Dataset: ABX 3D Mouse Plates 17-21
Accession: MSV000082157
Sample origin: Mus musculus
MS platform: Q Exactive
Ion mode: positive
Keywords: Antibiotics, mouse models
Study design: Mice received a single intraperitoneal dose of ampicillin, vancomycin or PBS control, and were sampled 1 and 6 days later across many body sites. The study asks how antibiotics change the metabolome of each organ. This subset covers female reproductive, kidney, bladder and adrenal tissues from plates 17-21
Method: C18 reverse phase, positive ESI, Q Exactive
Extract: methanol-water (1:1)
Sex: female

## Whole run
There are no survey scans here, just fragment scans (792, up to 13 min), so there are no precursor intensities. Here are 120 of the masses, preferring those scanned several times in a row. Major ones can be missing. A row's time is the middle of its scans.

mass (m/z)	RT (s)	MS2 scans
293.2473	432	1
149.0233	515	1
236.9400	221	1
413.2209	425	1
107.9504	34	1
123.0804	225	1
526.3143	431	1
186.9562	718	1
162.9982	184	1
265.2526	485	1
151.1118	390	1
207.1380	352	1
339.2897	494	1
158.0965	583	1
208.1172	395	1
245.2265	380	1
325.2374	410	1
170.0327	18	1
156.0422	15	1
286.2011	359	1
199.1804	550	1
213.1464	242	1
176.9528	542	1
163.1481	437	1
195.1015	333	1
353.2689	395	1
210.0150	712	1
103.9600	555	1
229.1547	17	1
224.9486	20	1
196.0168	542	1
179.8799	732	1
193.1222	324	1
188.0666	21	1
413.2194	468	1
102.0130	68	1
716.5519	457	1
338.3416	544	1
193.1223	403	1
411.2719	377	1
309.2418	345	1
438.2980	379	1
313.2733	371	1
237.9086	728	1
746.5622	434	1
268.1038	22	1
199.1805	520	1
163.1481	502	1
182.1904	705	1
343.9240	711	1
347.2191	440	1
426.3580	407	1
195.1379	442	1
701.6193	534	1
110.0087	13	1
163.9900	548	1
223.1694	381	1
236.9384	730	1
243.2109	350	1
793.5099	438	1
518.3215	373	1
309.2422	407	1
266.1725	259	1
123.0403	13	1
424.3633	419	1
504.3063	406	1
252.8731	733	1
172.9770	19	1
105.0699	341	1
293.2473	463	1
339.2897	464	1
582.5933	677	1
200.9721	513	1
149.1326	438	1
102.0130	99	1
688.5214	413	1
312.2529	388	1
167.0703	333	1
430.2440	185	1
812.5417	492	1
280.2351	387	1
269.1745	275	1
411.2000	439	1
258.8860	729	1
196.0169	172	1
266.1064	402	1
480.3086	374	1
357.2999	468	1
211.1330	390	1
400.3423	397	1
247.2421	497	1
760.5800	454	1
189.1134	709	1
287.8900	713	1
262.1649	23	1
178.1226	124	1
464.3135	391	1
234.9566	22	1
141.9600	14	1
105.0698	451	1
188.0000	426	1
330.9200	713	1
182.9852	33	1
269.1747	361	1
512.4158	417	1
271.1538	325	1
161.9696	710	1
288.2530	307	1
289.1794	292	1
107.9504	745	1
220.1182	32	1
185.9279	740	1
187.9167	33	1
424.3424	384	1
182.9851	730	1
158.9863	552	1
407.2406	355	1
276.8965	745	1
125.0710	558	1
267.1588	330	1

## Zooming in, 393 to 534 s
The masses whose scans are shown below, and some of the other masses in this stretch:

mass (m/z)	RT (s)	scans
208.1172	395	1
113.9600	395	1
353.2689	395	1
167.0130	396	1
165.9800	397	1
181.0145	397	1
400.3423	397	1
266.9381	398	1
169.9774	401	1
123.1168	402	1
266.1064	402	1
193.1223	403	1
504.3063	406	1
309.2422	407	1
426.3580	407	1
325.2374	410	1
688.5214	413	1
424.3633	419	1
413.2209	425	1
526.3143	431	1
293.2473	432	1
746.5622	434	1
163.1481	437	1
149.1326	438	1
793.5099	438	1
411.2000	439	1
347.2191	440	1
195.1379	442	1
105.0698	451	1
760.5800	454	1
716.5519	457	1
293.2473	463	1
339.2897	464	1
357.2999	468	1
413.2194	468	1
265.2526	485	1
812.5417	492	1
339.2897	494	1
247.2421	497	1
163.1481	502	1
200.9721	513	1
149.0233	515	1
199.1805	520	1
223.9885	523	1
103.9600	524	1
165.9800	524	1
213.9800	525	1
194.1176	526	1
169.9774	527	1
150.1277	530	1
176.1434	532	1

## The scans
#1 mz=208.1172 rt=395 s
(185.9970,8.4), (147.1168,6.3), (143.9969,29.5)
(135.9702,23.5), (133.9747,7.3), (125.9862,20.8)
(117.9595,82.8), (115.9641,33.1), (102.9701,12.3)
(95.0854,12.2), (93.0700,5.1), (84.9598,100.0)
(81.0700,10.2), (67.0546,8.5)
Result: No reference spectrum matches. No confident formula. Small ions: 147.1168 C11H15+, 95.0854 C7H11+, 93.0700 C7H9+, 81.0700 C6H9+, 67.0546 C5H7+.

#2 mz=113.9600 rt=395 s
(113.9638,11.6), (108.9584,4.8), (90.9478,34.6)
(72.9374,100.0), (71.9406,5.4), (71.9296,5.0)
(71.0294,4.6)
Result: Likely inorganic or metal-containing ion.

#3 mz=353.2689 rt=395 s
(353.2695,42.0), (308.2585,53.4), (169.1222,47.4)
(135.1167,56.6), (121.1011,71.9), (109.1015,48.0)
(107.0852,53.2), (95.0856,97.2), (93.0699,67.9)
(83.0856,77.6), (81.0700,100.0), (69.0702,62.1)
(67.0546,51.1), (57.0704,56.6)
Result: A weak lead: MG 18:2;O, C21H38O5, [M+H-H2O]+.
Peaks:
- 353.2695 C21H37O4+ precursor
- 169.1222 C10H17O2+
- 135.1167 C10H15+
- 121.1011 C9H13+
- 109.1015 C8H13+
- 107.0852 C8H11+
- 95.0856 C7H11+
- 93.0699 C7H9+
- 83.0856 C6H11+
- 81.0700 C6H9+
- 69.0702 C5H9+
- 67.0546 C5H7+
- 57.0704 C4H9+

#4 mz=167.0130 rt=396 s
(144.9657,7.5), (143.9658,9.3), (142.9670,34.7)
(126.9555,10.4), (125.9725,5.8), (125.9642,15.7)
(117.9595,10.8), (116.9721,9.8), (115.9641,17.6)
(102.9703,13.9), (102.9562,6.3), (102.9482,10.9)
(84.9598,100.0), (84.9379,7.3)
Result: Likely inorganic or metal-containing ion.

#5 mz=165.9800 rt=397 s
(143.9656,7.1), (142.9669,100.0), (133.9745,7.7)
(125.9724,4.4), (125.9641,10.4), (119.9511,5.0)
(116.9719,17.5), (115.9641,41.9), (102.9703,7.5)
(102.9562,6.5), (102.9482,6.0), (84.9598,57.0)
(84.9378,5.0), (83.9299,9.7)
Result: Likely inorganic or metal-containing ion.

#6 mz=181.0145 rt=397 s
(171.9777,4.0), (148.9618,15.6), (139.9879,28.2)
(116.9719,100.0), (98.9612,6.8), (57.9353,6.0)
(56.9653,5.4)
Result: Likely inorganic or metal-containing ion.

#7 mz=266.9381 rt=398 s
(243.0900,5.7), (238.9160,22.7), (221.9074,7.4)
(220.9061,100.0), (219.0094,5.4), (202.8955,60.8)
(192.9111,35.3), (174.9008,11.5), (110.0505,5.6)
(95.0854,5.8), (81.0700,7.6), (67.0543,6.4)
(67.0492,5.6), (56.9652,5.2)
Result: Likely inorganic or metal-containing ion.

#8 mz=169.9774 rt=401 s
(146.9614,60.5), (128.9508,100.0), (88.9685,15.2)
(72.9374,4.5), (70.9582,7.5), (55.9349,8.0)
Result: Likely inorganic or metal-containing ion.

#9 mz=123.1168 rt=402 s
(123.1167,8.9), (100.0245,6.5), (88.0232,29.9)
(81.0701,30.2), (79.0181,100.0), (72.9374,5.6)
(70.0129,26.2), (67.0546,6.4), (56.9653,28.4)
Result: Tentative composition C9H15+. Much of the strong signal is not assigned to this ion.

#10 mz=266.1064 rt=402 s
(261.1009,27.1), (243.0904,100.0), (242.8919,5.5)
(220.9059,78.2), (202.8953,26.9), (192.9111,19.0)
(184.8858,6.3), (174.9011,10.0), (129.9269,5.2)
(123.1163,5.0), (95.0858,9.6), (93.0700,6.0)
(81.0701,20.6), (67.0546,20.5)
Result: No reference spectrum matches. No confident formula. Small ions: 123.1163 C9H15+, 95.0858 C7H11+, 93.0700 C7H9+, 81.0701 C6H9+, 67.0546 C5H7+.

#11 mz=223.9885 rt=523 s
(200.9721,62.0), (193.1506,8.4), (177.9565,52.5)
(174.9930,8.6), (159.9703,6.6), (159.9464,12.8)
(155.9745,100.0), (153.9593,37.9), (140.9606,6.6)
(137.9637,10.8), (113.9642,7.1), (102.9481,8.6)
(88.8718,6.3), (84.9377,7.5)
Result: Likely inorganic or metal-containing ion.

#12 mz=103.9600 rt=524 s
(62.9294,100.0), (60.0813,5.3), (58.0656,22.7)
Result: Likely inorganic or metal-containing ion.

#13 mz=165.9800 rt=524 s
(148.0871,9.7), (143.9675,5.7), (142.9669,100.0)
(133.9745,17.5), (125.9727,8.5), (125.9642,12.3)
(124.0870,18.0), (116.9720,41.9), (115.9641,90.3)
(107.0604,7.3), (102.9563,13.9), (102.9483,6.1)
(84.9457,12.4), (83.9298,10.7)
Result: Likely inorganic or metal-containing ion.

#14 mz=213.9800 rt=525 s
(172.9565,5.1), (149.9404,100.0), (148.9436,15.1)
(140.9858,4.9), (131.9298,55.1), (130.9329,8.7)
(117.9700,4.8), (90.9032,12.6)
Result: Likely inorganic or metal-containing ion.

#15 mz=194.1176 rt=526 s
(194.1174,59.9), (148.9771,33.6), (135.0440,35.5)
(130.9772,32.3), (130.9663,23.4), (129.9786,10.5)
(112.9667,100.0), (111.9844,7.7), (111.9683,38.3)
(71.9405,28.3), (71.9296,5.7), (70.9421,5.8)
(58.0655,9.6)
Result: Tentative composition C11H16NO2+. Much of the strong signal is not assigned to this ion.

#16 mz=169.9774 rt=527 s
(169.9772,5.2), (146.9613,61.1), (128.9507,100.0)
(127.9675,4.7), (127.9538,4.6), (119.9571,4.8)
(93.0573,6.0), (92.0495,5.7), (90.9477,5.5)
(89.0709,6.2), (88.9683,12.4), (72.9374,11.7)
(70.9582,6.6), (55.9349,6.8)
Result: Likely inorganic or metal-containing ion.

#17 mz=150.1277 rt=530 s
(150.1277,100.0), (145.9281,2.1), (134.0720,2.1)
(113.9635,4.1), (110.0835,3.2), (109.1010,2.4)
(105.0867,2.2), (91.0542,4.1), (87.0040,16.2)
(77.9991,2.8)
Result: Tentative composition C10H16N+.

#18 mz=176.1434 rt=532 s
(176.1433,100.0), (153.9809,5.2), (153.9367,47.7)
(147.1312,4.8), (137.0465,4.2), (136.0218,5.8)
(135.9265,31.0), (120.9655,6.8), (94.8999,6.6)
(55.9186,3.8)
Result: Likely inorganic or metal-containing ion.

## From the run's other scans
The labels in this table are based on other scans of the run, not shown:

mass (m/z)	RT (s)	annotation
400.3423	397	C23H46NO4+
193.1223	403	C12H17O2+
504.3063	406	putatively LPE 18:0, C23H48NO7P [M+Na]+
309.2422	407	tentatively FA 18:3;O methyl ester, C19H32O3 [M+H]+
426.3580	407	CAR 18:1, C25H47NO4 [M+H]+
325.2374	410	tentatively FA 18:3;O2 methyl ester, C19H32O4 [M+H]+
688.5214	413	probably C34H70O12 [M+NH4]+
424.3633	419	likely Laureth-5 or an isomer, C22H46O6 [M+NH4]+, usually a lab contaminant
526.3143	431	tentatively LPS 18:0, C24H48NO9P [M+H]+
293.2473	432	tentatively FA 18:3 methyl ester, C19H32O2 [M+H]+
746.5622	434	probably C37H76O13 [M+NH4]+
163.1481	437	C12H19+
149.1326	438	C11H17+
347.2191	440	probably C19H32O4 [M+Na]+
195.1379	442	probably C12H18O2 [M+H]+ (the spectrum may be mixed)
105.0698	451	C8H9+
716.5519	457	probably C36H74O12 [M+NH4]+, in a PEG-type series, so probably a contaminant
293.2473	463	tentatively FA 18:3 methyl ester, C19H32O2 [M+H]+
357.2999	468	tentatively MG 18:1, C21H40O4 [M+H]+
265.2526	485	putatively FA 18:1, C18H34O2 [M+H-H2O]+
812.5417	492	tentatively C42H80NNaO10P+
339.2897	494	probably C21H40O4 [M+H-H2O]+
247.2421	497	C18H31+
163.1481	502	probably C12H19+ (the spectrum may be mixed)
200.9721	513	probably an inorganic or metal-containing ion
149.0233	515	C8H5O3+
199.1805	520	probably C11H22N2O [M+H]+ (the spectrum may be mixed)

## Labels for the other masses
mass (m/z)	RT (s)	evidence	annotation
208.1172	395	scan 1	unknown
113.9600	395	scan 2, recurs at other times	probably an inorganic or metal-containing ion (perhaps background, or a peak's tail)
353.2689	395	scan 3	tentatively MG 18:2;O, C21H38O5 [M+H-H2O]+
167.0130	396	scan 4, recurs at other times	probably an inorganic or metal-containing ion (perhaps background, or a peak's tail)
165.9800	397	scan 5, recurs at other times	probably an inorganic or metal-containing ion (perhaps background, or a peak's tail)
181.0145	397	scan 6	probably an inorganic or metal-containing ion
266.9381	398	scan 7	probably an inorganic or metal-containing ion
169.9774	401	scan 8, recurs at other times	probably an inorganic or metal-containing ion (perhaps background, or a peak's tail)
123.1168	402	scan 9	tentatively C9H15+ (the spectrum may be mixed)
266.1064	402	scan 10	unknown
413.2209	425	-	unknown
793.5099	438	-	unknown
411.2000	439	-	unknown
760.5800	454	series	probably an ethoxylated polymer, in a series 44.026 Da apart in neutral mass
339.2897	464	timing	probably [M+H-H2O]+ of the molecule that gives 357.2999 (tentatively MG 18:1)
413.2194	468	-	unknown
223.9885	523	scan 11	probably an inorganic or metal-containing ion
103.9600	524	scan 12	probably an inorganic or metal-containing ion
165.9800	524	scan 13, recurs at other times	probably an inorganic or metal-containing ion (perhaps background, or a peak's tail)
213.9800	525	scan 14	probably an inorganic or metal-containing ion
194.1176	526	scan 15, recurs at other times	tentatively C11H16NO2+ (the spectrum may be mixed) (perhaps background, or a peak's tail)
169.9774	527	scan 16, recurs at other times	probably an inorganic or metal-containing ion (perhaps background, or a peak's tail)
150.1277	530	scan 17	tentatively C10H16N+
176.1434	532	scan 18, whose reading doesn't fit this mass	unknown

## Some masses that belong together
- At 468 s, 2 masses probably come from one molecule, tentatively MG 18:1 (C21H40O4): 357.2999 [M+H]+ and 339.2897 [M+H-H2O]+.